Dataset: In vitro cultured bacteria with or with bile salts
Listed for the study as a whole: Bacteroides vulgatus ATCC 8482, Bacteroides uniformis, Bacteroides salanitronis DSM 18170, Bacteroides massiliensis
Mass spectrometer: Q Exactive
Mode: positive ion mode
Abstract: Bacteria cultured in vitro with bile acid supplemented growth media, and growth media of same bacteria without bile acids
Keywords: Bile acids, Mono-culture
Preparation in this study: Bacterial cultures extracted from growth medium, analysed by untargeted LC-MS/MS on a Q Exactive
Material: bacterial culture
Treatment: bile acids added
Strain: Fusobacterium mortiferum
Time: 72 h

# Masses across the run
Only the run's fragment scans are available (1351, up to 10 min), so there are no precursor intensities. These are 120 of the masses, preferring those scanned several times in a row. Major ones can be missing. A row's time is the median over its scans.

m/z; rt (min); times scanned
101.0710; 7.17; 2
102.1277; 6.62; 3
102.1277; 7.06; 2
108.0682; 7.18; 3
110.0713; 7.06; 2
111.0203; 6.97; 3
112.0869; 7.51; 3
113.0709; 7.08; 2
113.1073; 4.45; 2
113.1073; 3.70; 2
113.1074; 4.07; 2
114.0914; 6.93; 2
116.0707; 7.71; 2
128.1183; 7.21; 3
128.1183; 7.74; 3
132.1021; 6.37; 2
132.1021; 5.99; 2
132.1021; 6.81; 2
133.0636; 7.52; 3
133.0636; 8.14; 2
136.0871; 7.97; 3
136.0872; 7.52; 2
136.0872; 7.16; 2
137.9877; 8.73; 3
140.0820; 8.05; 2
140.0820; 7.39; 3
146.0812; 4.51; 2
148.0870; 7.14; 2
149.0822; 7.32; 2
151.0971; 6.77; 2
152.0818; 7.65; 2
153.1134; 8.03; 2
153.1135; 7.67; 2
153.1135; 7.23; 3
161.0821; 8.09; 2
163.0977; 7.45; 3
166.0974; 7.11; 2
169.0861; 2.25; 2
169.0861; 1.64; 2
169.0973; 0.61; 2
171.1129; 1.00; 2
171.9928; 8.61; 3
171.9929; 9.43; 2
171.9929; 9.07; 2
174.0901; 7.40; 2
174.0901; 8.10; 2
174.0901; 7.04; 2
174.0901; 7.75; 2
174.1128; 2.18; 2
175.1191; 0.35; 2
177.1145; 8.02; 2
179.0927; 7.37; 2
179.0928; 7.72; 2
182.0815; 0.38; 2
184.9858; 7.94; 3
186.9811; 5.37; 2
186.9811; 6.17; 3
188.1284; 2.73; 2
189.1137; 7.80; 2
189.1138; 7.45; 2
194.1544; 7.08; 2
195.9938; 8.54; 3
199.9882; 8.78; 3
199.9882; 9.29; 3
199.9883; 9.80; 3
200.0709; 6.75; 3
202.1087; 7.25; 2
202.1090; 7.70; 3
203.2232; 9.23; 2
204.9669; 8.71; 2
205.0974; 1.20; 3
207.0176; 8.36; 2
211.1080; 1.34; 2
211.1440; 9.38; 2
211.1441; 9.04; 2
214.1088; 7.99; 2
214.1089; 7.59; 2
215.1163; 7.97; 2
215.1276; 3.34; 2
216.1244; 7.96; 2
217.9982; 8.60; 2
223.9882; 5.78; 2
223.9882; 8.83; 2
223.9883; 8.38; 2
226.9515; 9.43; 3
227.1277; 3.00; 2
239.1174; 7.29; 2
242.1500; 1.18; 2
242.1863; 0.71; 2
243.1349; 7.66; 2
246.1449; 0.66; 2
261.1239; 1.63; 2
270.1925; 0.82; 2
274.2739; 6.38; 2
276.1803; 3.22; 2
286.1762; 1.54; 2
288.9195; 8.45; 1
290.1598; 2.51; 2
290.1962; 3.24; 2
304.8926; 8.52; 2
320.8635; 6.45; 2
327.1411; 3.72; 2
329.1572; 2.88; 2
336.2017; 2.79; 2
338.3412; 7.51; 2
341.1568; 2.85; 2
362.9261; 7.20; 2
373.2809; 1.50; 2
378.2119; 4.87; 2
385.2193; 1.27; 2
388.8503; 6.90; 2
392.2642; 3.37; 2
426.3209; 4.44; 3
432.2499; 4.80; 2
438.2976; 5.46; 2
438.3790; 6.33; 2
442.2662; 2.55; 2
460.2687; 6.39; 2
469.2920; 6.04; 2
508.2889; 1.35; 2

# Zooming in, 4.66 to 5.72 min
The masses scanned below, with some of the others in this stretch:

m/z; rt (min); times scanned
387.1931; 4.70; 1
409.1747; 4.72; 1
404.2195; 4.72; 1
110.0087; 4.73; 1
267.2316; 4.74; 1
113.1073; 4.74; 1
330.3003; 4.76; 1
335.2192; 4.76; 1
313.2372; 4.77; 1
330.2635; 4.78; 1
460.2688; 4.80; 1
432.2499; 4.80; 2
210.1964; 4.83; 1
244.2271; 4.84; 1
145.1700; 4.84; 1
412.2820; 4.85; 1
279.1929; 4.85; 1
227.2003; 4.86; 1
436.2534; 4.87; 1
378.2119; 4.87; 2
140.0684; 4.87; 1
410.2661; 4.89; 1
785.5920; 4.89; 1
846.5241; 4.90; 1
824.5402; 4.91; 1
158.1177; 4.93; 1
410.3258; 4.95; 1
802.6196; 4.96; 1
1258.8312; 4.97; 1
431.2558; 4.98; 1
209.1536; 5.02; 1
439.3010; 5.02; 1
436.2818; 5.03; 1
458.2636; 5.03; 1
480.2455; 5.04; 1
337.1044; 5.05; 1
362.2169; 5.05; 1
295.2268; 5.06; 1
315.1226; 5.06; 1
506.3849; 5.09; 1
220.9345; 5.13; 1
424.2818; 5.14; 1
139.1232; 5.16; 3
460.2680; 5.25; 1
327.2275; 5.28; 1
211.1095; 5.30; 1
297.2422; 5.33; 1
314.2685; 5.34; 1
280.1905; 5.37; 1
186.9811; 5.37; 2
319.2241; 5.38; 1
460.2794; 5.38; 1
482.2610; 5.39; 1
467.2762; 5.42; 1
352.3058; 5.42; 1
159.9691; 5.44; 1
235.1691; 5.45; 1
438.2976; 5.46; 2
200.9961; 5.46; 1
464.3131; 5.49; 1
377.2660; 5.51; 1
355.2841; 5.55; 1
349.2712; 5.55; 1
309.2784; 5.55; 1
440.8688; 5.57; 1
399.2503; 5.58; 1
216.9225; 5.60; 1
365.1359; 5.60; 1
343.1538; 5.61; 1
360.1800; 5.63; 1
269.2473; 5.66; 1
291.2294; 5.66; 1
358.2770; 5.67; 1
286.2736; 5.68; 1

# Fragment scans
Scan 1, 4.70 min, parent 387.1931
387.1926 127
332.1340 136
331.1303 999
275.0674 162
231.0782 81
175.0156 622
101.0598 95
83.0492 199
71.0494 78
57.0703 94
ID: Ion formula probably C21H27N2O5+. (p = 0.75).
Peak formulas, by exact mass: 57.0703 = C4H9+; 71.0494 = C4H7O+; 83.0492 = C5H7O+; 101.0598 = C5H9O2+; 275.0674 = C13H11N2O5+; 331.1303 = C17H19N2O5+ loss of C4H8; 387.1926 = C21H27N2O5+ (precursor)

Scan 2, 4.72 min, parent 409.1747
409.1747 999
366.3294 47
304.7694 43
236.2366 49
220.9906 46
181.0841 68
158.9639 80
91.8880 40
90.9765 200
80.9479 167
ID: Ion formula probably C21H26N2NaO5+. Another ion of the same compound would help confirm this.

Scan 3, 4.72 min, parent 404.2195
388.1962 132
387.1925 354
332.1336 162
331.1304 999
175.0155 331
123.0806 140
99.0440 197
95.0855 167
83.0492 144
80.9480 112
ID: Precursor loses NH3 to 387.1925. Low-mass fragments fit 123.0806 C8H11O+, 99.0440 C5H7O2+, 95.0855 C7H11+, 83.0492 C5H7O+. Ranked ion formulas (unconfirmed): C19H35NO6P+ 0.09.

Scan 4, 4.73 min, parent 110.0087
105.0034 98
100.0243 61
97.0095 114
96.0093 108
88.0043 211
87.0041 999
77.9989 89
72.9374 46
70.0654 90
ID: Probably not a sample metabolite as such: magnesium adduct ion, MgC3H4NO2+. (p = 0.94)

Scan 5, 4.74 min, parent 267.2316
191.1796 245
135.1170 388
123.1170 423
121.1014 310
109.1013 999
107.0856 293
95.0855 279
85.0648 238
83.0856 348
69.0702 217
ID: Ion formula C17H31O2+; adduct and structure open. (p = 0.99).
Peak formulas, by exact mass: 69.0702 = C5H9+; 83.0856 = C6H11+; 85.0648 = C5H9O+; 95.0855 = C7H11+; 107.0856 = C8H11+; 109.1013 = C8H13+; 121.1014 = C9H13+; 123.1170 = C9H15+; 135.1170 = C10H15+; 191.1796 = C14H23+ loss of C3H8O2

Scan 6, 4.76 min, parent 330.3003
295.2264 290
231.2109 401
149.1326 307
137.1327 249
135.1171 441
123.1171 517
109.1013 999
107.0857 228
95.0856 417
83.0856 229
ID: Ion formula probably C19H40NO3+. Another ion of the same compound would help confirm this. (p = 0.68).
Peak formulas, by exact mass: 83.0856 = C6H11+; 95.0856 = C7H11+; 107.0857 = C8H11+; 109.1013 = C8H13+; 123.1171 = C9H15+; 135.1171 = C10H15+; 137.1327 = C10H17+; 149.1326 = C11H17+; 231.2109 = C17H27+

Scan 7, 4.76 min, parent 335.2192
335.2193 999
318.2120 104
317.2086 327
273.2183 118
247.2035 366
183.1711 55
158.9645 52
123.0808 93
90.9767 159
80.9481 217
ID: Ion formula probably C18H32NaO4+. A better scan would help confirm this. (p = 0.72).
Peak formulas, by exact mass: 123.0808 = C8H11O+; 247.2035 = C15H28NaO+ loss of C3H4O3; 273.2183 = C17H30NaO+ loss of CH2O3; 317.2086 = C18H30NaO3+ loss of H2O; 335.2193 = C18H32NaO4+ (precursor)

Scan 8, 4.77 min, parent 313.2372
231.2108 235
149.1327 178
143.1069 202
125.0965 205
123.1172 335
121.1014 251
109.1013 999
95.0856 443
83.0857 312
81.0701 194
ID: Ion formula C18H33O4+; adduct and structure open. (p = 1.00).
Peak formulas, by exact mass: 81.0701 = C6H9+; 83.0857 = C6H11+; 95.0856 = C7H11+; 109.1013 = C8H13+; 121.1014 = C9H13+; 123.1172 = C9H15+; 125.0965 = C8H13O+; 143.1069 = C8H15O2+; 149.1327 = C11H17+; 231.2108 = C17H27+

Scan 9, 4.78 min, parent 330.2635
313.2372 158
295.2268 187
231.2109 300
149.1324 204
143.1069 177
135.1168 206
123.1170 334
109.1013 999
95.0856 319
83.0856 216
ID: Ion formula C18H36NO4+; adduct and structure open. (p = 1.00).
Peak formulas, by exact mass: 83.0856 = C6H11+; 95.0856 = C7H11+; 109.1013 = C8H13+; 123.1170 = C9H15+; 135.1168 = C10H15+; 143.1069 = C8H15O2+; 149.1324 = C11H17+; 231.2109 = C17H27+; 295.2268 = C18H31O3+ loss of H2O + NH3; 313.2372 = C18H33O4+ loss of NH3

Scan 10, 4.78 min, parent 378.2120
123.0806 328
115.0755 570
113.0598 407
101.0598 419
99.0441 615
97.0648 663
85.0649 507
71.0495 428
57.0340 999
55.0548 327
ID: Ion formula C17H32NO8+; adduct and structure open. (p = 0.91).
Candidates for C17H28O8 [M+NH4]+, with the chance of each: C(OCC(COCC1CO1)(COCC1CO1)COCC1CO1)C1CO1: 0.23; other: 0.77
Peak formulas, by exact mass: 55.0548 = C4H7+; 57.0340 = C3H5O+; 71.0495 = C4H7O+; 85.0649 = C5H9O+; 97.0648 = C6H9O+; 99.0441 = C5H7O2+; 101.0598 = C5H9O2+; 113.0598 = C6H9O2+; 115.0755 = C6H11O2+; 123.0806 = C8H11O+

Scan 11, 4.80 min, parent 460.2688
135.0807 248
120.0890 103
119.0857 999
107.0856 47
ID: Ion formula probably C26H38NO6+. A better scan would help confirm this. (p = 0.76).
Peak formulas, by exact mass: 107.0856 = C8H11+; 119.0857 = C9H11+; 135.0807 = C9H11O+

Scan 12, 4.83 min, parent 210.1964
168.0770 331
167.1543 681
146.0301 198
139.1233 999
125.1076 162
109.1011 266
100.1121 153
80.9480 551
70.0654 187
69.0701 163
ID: Ion formula probably C12H24N3+. (p = 0.58).
Peak formulas, by exact mass: 69.0701 = C5H9+; 70.0654 = C4H8N+; 100.1121 = C6H14N+; 109.1011 = C8H13+; 125.1076 = C7H13N2+ loss of C5H11N; 139.1233 = C8H15N2+ loss of C4H9N; 167.1543 = C10H19N2+ loss of C2H5N

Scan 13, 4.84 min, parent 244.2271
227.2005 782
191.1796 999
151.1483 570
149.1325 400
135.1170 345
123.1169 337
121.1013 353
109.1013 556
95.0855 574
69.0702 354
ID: Ion formula C14H30NO2+; adduct and structure open. (p = 1.00).
Peak formulas, by exact mass: 69.0702 = C5H9+; 95.0855 = C7H11+; 109.1013 = C8H13+; 121.1013 = C9H13+; 123.1169 = C9H15+; 149.1325 = C11H17+; 151.1483 = C11H19+; 191.1796 = C14H23+ loss of 2 H2O + NH3; 227.2005 = C14H27O2+ loss of NH3

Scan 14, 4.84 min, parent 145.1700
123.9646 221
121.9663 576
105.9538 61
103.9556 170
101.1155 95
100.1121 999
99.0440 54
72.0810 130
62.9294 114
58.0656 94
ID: Likely formula C8H20N2 ([M+H]+, ion C8H21N2+). (p = 0.92). Class: Organonitrogen compounds.
Peak formulas, by exact mass: 58.0656 = C3H8N+ loss of C5H13N; 72.0810 = C4H10N+ loss of C4H11N; 100.1121 = C6H14N+ loss of C2H7N

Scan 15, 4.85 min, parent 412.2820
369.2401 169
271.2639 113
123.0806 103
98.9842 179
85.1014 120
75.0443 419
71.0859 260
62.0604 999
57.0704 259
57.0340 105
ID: Likely the lipid LPE O-14:0 (C19H42NO6P, [M+H]+). (p = 0.73).
Peak formulas, by exact mass: 57.0340 = C3H5O+; 57.0704 = C4H9+; 62.0604 = C2H8NO+; 71.0859 = C5H11+; 75.0443 = C3H7O2+; 85.1014 = C6H13+; 98.9842 = H4O4P+; 123.0806 = C8H11O+; 271.2639 = C17H35O2+; 369.2401 = C17H38O6P+ loss of C2H5N

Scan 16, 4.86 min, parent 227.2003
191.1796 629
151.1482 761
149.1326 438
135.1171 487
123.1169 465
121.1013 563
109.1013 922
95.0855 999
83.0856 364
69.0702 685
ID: Ion formula C14H27O2+; adduct and structure open. (p = 1.00).
Peak formulas, by exact mass: 69.0702 = C5H9+; 83.0856 = C6H11+; 95.0855 = C7H11+; 109.1013 = C8H13+; 121.1013 = C9H13+; 123.1169 = C9H15+; 149.1326 = C11H17+; 151.1482 = C11H19+ loss of C3H8O2; 191.1796 = C14H23+ loss of 2 H2O

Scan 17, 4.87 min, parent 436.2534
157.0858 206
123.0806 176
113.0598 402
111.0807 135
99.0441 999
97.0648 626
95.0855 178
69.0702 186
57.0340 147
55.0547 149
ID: Likely formula C20H34O9 ([M+NH4]+, ion C20H38NO9+). (p = 0.90).
Peak formulas, by exact mass: 55.0547 = C4H7+; 57.0340 = C3H5O+; 69.0702 = C5H9+; 95.0855 = C7H11+; 97.0648 = C6H9O+; 99.0441 = C5H7O2+; 111.0807 = C7H11O+; 113.0598 = C6H9O2+; 123.0806 = C8H11O+; 157.0858 = C8H13O3+

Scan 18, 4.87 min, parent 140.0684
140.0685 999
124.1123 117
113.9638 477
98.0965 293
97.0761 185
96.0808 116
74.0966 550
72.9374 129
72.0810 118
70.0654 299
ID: Ion formula probably C5H11NNaO2+. The call may need more than this one scan.

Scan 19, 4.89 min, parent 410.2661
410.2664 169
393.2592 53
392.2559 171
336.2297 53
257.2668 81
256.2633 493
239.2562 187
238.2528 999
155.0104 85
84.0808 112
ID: Lipid LPE O-14:1 (C19H40NO6P, [M+H]+); chains and positions are not fixed. (p = 0.94).
Peak formulas, by exact mass: 84.0808 = C5H10N+; 155.0104 = C3H8O5P+; 238.2528 = C16H32N+; 256.2633 = C16H34NO+; 336.2297 = C16H35NO4P+ loss of C3H6O2; 392.2559 = C19H39NO5P+ loss of H2O; 410.2664 = C19H41NO6P+ (precursor)

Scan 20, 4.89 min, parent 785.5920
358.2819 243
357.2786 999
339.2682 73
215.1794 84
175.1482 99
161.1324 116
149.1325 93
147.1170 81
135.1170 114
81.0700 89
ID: Ion formula C48H81O8+; adduct and structure open. (p = 1.00). Class: Steroids and steroid derivatives.
Peak formulas, by exact mass: 81.0700 = C6H9+; 135.1170 = C10H15+; 147.1170 = C11H15+; 149.1325 = C11H17+; 161.1324 = C12H17+; 175.1482 = C13H19+; 215.1794 = C16H23+; 339.2682 = C24H35O+; 357.2786 = C24H37O2+

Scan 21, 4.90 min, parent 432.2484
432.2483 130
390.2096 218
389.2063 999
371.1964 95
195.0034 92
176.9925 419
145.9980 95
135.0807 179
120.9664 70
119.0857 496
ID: Likely the lipid LPE O-14:1 (C19H40NO6P, [M+Na]+). Another ion of the same compound would help confirm this. (p = 0.88).
Peak formulas, by exact mass: 119.0857 = C9H11+; 135.0807 = C9H11O+; 145.9980 = C2H6NNaO3P+; 176.9925 = C3H7NaO5P+; 195.0034 = C3H9NaO6P+; 371.1964 = C17H33NaO5P+ loss of C2H7NO; 389.2063 = C17H35NaO6P+ loss of C2H5N; 432.2483 = C19H40NNaO6P+ (precursor)

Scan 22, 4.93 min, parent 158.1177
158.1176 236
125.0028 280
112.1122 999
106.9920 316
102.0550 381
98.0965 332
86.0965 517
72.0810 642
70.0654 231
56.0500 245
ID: Ion formula C8H16NO2+; adduct and structure open. (p = 0.99). Class: Carboxylic acids and derivatives.
Peak formulas, by exact mass: 56.0500 = C3H6N+; 70.0654 = C4H8N+ loss of C4H8O2; 72.0810 = C4H10N+ loss of C4H6O2; 86.0965 = C5H12N+ loss of C3H4O2; 98.0965 = C6H12N+ loss of C2H4O2; 102.0550 = C4H8NO2+ loss of C4H8; 112.1122 = C7H14N+ loss of CH2O2; 158.1176 = C8H16NO2+ (precursor)

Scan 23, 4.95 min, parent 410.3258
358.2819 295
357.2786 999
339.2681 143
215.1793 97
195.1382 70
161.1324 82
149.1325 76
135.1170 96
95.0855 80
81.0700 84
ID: [M+NH4]+, C24H40O4, CC(CCC(=O)O)C1CCC2C3CCC4CC(O)CCC4(C)C3CC(O)C12C, Deoxycholic acid [level 2] Ambiguous: ChenoDeoxyCholic acid (CC(CCC(=O)O)C1CCC2C3C(O)CC4CC(O)CCC4(C)C3CCC12C) fits too. Class: Lipids and lipid-like molecules > Steroids and steroid derivatives.
Peak formulas, by exact mass: 81.0700 = C6H9+; 95.0855 = C7H11+; 135.1170 = C10H15+; 149.1325 = C11H17+; 161.1324 = C12H17+; 195.1382 = C12H19O2+; 215.1793 = C16H23+; 339.2681 = C24H35O+; 357.2786 = C24H37O2+ loss of 2 H2O + NH3

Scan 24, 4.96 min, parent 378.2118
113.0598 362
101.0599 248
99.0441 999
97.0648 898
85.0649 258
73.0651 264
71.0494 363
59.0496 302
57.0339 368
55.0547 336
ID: Ion formula C17H32NO8+; adduct and structure open. (p = 0.91).
Candidates for C17H28O8 [M+NH4]+, with the chance of each: C(OCC(COCC1CO1)(COCC1CO1)COCC1CO1)C1CO1: 0.23; other: 0.77
Peak formulas, by exact mass: 55.0547 = C4H7+; 57.0339 = C3H5O+; 59.0496 = C3H7O+; 71.0494 = C4H7O+; 73.0651 = C4H9O+; 85.0649 = C5H9O+; 97.0648 = C6H9O+; 99.0441 = C5H7O2+; 101.0599 = C5H9O2+; 113.0598 = C6H9O2+

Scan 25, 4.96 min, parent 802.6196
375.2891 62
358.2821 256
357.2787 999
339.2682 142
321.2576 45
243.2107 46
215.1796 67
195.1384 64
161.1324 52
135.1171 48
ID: Elutes with scan 23, and the two masses fit one molecule, C24H40O4, as [M+NH4]+ there and [2M+NH4]+ here. That would make the ion C48H84NO8+.
Peak formulas, by exact mass: 135.1171 = C10H15+; 161.1324 = C12H17+; 195.1384 = C12H19O2+; 215.1796 = C16H23+; 243.2107 = C18H27+; 321.2576 = C24H33+; 339.2682 = C24H35O+; 357.2787 = C24H37O2+; 375.2891 = C24H39O3+

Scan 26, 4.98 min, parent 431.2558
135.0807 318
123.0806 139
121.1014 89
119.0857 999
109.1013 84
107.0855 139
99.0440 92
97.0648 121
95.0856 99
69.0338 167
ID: Elutes with scan 23, and together they fit one molecule, C24H40O4, as [M+NH4]+ there and [M+K]+ here. [M+K]+ of C24H40O4; probably Deoxycholic acid, CC(CCC(=O)O)C1CCC2C3CCC4CC(O)CCC4(C)C3CC(O)C12C or a near isomer. (p = 0.74). Class: Steroids and steroid derivatives. Another ion of the same compound would help confirm this.
Peak formulas, by exact mass: 69.0338 = C4H5O+; 95.0856 = C7H11+; 97.0648 = C6H9O+; 99.0440 = C5H7O2+; 107.0855 = C8H11+; 109.1013 = C8H13+; 119.0857 = C9H11+; 121.1014 = C9H13+; 123.0806 = C8H11O+; 135.0807 = C9H11O+

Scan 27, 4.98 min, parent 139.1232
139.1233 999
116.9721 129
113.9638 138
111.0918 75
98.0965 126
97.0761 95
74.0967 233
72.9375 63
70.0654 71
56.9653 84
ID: Ion formula probably C8H15N2+. A better scan would help confirm this. (p = 0.72).
Peak formulas, by exact mass: 70.0654 = C4H8N+ loss of C4H7N; 74.0967 = C4H12N+ loss of C4H3N; 97.0761 = C5H9N2+ loss of C3H6; 98.0965 = C6H12N+ loss of C2H3N; 111.0918 = C6H11N2+ loss of C2H4; 139.1233 = C8H15N2+ (precursor)

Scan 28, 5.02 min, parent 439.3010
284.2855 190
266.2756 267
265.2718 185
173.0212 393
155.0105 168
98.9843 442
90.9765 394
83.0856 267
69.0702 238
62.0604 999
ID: Low-mass fragments fit 83.0856 C6H11+, 69.0702 C5H9+, 62.0604 C2H8NO+.

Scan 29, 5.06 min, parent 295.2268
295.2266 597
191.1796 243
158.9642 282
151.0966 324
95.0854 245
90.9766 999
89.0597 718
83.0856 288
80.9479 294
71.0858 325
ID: Ion formula C18H31O3+; adduct and structure open. (p = 0.99).
Peak formulas, by exact mass: 71.0858 = C5H11+; 83.0856 = C6H11+; 95.0854 = C7H11+; 191.1796 = C14H23+; 295.2266 = C18H31O3+ (precursor)

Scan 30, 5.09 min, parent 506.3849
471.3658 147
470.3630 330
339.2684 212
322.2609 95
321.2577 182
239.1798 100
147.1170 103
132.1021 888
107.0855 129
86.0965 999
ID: Tentatively leucinodeoxycholic acid, CC(C)CC(NC(=O)CCC(C)C1CCC2C3CCC4CC(O)CCC4(C)C3CC(O)C12C)C(=O)O or a related isomer (C30H51NO5, [M+H]+). (p = 0.70). Class: Steroids and steroid derivatives.
Peak formulas, by exact mass: 86.0965 = C5H12N+; 107.0855 = C8H11+; 132.1021 = C6H14NO2+; 147.1170 = C11H15+; 239.1798 = C18H23+; 470.3630 = C30H48NO3+ loss of 2 H2O

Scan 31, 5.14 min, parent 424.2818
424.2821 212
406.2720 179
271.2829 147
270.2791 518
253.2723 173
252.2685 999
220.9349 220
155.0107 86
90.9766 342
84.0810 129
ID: Ion formula probably C20H43NO6P+. (p = 0.69). Class: Glycerophospholipids.
Peak formulas, by exact mass: 84.0810 = C5H10N+; 155.0107 = C3H8O5P+; 252.2685 = C17H34N+; 270.2791 = C17H36NO+; 406.2720 = C20H41NO5P+ loss of H2O; 424.2821 = C20H43NO6P+ (precursor)

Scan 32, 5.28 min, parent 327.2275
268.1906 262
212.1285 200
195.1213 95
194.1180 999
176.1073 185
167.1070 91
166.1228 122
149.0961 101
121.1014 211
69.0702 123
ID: Likely formula C17H27NO4 ([M+NH4]+, ion C17H31N2O4+). (p = 0.95).
Peak formulas, by exact mass: 69.0702 = C5H9+; 121.1014 = C9H13+; 149.0961 = C10H13O+; 166.1228 = C10H16NO+; 167.1070 = C10H15O2+; 176.1073 = C11H14NO+; 194.1180 = C11H16NO2+; 212.1285 = C11H18NO3+; 268.1906 = C15H26NO3+ loss of C2H5NO

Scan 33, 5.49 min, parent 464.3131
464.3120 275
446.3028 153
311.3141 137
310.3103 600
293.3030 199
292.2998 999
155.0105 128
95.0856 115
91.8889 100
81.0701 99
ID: Likely formula C23H46NO6P ([M+H]+, ion C23H47NO6P+). (p = 0.96). Class: Glycerophospholipids.
Candidates for C23H46NO6P [M+H]+, with the chance of each: CCCCCC=CCC=CCCCCCCCCNCCOP(=O)(O)OCC(O)CO (in silico): 0.13; other: 0.87
Peak formulas, by exact mass: 81.0701 = C6H9+; 95.0856 = C7H11+; 155.0105 = C3H8O5P+; 292.2998 = C20H38N+; 310.3103 = C20H40NO+; 446.3028 = C23H45NO5P+ loss of H2O; 464.3120 = C23H47NO6P+ (precursor)

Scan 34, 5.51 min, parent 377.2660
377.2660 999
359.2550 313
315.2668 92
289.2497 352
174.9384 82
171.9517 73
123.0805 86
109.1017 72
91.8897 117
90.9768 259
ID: Likely formula C21H38O4 ([M+Na]+, ion C21H38NaO4+).

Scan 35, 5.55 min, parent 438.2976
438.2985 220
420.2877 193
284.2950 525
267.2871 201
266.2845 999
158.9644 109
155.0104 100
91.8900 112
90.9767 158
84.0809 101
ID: Likely formula C21H44NO6P ([M+H]+, ion C21H45NO6P+). (p = 0.94). Class: Glycerophospholipids.
Peak formulas, by exact mass: 84.0809 = C5H10N+; 155.0104 = C3H8O5P+; 266.2845 = C18H36N+; 284.2950 = C18H38NO+; 420.2877 = C21H43NO5P+ loss of H2O; 438.2985 = C21H45NO6P+ (precursor)

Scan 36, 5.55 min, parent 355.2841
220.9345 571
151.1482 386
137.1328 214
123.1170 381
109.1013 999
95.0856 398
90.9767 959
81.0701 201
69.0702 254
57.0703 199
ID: Comes out with scan 34, and together they fit one molecule, C21H38O4, as [M+Na]+ there and [M+H]+ here. So this ion is probably C21H39O4+.
Peak formulas, by exact mass: 57.0703 = C4H9+; 69.0702 = C5H9+; 81.0701 = C6H9+; 95.0856 = C7H11+; 109.1013 = C8H13+; 123.1170 = C9H15+; 137.1328 = C10H17+; 151.1482 = C11H19+

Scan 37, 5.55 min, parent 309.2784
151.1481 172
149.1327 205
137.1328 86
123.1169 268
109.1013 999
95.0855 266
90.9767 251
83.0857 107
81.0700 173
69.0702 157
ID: Ion formula C20H37O2+; adduct and structure open. (p = 1.00).
Peak formulas, by exact mass: 69.0702 = C5H9+; 81.0700 = C6H9+; 83.0857 = C6H11+; 95.0855 = C7H11+; 109.1013 = C8H13+; 123.1169 = C9H15+; 137.1328 = C10H17+; 149.1327 = C11H17+; 151.1481 = C11H19+

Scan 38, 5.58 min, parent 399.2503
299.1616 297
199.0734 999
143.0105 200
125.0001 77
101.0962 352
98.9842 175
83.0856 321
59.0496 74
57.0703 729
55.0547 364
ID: C18H39O7P, seen as [M+H]+; assigned to Tri(butoxyethyl)phosphate, CCCCOCCOP(=O)(OCCOCCCC)OCCOCCCC. (p = 0.96). Class: Organic phosphoric acids and derivatives.
Candidates for C18H39O7P [M+H]+, with the chance of each: Tri(butoxyethyl)phosphate, CCCCOCCOP(=O)(OCCOCCCC)OCCOCCCC: 0.96; other: 0.04
Peak formulas, by exact mass: 55.0547 = C4H7+; 57.0703 = C4H9+; 59.0496 = C3H7O+; 83.0856 = C6H11+; 98.9842 = H4O4P+; 101.0962 = C6H13O+; 125.0001 = C2H6O4P+; 143.0105 = C2H8O5P+; 199.0734 = C6H16O5P+; 299.1616 = C12H28O6P+

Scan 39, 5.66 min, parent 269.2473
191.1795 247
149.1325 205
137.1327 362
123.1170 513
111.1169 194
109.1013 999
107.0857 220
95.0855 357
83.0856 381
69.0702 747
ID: Ion formula C17H33O2+; adduct and structure open. (p = 1.00).
Peak formulas, by exact mass: 69.0702 = C5H9+; 83.0856 = C6H11+; 95.0855 = C7H11+; 107.0857 = C8H11+; 109.1013 = C8H13+; 111.1169 = C8H15+; 123.1170 = C9H15+; 137.1327 = C10H17+; 191.1795 = C14H23+

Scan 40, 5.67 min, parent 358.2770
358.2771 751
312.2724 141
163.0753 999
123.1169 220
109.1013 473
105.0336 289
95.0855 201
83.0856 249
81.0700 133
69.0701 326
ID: Ion formula probably C20H40NO2S+. (p = 0.70).
Peak formulas, by exact mass: 69.0701 = C5H9+; 81.0700 = C6H9+; 83.0856 = C6H11+; 95.0855 = C7H11+; 105.0336 = C7H5O+; 109.1013 = C8H13+; 123.1169 = C9H15+; 312.2724 = C19H38NS+ loss of CH2O2; 358.2771 = C20H40NO2S+ (precursor)

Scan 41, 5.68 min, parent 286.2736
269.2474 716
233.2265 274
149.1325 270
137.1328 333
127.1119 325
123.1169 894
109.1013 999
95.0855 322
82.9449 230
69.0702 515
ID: Likely formula C17H32O2 ([M+NH4]+, ion C17H36NO2+). (p = 0.94).
Peak formulas, by exact mass: 69.0702 = C5H9+; 95.0855 = C7H11+; 109.1013 = C8H13+; 123.1169 = C9H15+; 127.1119 = C8H15O+; 137.1328 = C10H17+; 149.1325 = C11H17+; 233.2265 = C17H29+ loss of 2 H2O + NH3; 269.2474 = C17H33O2+ loss of NH3

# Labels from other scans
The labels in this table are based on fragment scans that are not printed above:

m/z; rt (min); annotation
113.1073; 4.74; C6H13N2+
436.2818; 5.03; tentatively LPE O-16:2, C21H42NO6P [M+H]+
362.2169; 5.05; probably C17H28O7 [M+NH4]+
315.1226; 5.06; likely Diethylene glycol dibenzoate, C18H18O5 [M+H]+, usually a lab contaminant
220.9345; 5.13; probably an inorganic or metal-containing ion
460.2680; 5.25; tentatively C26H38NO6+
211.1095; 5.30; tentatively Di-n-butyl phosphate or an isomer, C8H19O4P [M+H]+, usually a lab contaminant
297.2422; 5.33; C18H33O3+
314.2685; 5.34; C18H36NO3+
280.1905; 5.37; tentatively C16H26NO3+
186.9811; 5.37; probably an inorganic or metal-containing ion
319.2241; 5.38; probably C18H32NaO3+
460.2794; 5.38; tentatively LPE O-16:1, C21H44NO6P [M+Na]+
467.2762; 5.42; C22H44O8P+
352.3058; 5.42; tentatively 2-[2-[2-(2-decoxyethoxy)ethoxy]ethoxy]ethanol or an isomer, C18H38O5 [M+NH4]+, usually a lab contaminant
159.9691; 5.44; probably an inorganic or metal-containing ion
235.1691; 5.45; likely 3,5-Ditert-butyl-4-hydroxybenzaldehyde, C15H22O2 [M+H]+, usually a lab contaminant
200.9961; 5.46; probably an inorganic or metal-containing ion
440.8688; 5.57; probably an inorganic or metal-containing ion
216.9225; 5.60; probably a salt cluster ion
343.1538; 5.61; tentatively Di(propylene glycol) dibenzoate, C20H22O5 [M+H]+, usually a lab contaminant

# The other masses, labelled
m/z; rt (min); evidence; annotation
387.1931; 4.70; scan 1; tentatively C21H27N2O5+
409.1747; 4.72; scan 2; tentatively C21H26N2NaO5+
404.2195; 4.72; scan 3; no label
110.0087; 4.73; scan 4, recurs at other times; probably a magnesium adduct ion (perhaps background, or a peak's tail)
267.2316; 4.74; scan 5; C17H31O2+
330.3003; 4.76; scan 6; tentatively C19H40NO3+
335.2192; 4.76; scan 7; tentatively C18H32NaO4+
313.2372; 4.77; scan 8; C18H33O4+
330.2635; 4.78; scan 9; C18H36NO4+
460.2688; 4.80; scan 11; tentatively C26H38NO6+
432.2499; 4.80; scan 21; likely LPE O-14:1, C19H40NO6P [M+Na]+
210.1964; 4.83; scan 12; tentatively C12H24N3+
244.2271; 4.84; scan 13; C14H30NO2+
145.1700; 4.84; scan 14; probably C8H20N2 [M+H]+
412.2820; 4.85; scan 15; likely LPE O-14:0, C19H42NO6P [M+H]+
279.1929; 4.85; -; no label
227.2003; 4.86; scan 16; C14H27O2+
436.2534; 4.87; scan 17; probably C20H34O9 [M+NH4]+
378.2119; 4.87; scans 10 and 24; C17H32NO8+
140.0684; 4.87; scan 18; tentatively C5H11NNaO2+
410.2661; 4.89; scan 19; LPE O-14:1, C19H40NO6P [M+H]+
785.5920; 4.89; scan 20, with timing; probably [2M+H]+ of the molecule that gives 410.3258 (putatively Deoxycholic acid or an isomer)
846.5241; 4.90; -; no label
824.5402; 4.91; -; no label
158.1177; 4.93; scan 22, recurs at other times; C8H16NO2+ (perhaps background, or a peak's tail)
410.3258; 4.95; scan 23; putatively Deoxycholic acid or an isomer, C24H40O4 [M+NH4]+
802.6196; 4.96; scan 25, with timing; probably [2M+NH4]+ of the molecule that gives 410.3258 (putatively Deoxycholic acid or an isomer)
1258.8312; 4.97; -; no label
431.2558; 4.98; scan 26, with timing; probably [M+K]+ of the molecule that gives 410.3258 (putatively Deoxycholic acid or an isomer)
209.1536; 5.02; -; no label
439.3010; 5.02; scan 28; no label
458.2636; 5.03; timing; probably [M+Na]+ of the molecule that gives 436.2818 (tentatively LPE O-16:2)
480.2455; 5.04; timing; probably [M+2Na-H]+ of the molecule that gives 436.2818 (tentatively LPE O-16:2)
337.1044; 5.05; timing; probably [M+Na]+ of the molecule that gives 315.1226 (likely Diethylene glycol dibenzoate), usually a lab contaminant
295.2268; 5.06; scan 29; C18H31O3+
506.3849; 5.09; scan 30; tentatively leucinodeoxycholic acid or an isomer, C30H51NO5 [M+H]+
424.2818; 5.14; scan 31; tentatively C20H43NO6P+
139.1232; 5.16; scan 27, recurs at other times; tentatively C8H15N2+ (perhaps background, or a peak's tail)
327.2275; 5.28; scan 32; probably C17H27NO4 [M+NH4]+
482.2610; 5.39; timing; probably [M+2Na-H]+ of the molecule that gives 460.2794 (tentatively LPE O-16:1)
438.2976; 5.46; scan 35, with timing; probably [M+H]+ of the molecule that gives 460.2794 (tentatively LPE O-16:1)
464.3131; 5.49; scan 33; probably C23H46NO6P [M+H]+
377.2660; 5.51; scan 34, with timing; probably [M+Na]+ of the molecule that gives 355.2841 (C21H38O4)
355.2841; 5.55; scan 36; probably C21H38O4 [M+H]+
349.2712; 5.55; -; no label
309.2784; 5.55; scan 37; C20H37O2+
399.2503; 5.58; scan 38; Tri(butoxyethyl)phosphate, C18H39O7P [M+H]+, usually a lab contaminant
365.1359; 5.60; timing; probably [M+Na]+ of the molecule that gives 343.1538 (tentatively Di(propylene glycol) dibenzoate), usually a lab contaminant
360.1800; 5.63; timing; probably [M+NH4]+ of the molecule that gives 343.1538 (tentatively Di(propylene glycol) dibenzoate), usually a lab contaminant
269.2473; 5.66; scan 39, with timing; probably [M+H]+ of the molecule that gives 286.2736 (C17H32O2)
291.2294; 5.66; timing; probably [M+Na]+ of the molecule that gives 286.2736 (C17H32O2)
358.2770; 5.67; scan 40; tentatively C20H40NO2S+
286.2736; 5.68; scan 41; probably C17H32O2 [M+NH4]+

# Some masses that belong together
- At 4.95 min, 4 masses probably come from one molecule, putatively Deoxycholic acid or an isomer (C24H40O4): 410.3258 [M+NH4]+, 431.2558 [M+K]+, 785.5920 [2M+H]+ and 802.6196 [2M+NH4]+.
- At 5.03 min, 3 masses probably come from one molecule, tentatively LPE O-16:2 (C21H42NO6P): 436.2818 [M+H]+, 458.2636 [M+Na]+ and 480.2455 [M+2Na-H]+.
- At 5.06 min, 2 masses probably come from one molecule, likely Diethylene glycol dibenzoate (C18H18O5), usually a lab contaminant: 315.1226 [M+H]+ and 337.1044 [M+Na]+.
- At 5.38 min, 3 masses probably come from one molecule, tentatively LPE O-16:1 (C21H44NO6P): 460.2794 [M+Na]+, 438.2976 [M+H]+ and 482.2610 [M+2Na-H]+.
- At 5.55 min, 2 masses probably come from one molecule, C21H38O4: 355.2841 [M+H]+ and 377.2660 [M+Na]+.
- At 5.61 min, 3 masses probably come from one molecule, tentatively Di(propylene glycol) dibenzoate (C20H22O5), usually a lab contaminant: 343.1538 [M+H]+, 365.1359 [M+Na]+ and 360.1800 [M+NH4]+.
- At 5.68 min, 3 masses probably come from one molecule, C17H32O2: 286.2736 [M+NH4]+, 269.2473 [M+H]+ and 291.2294 [M+Na]+.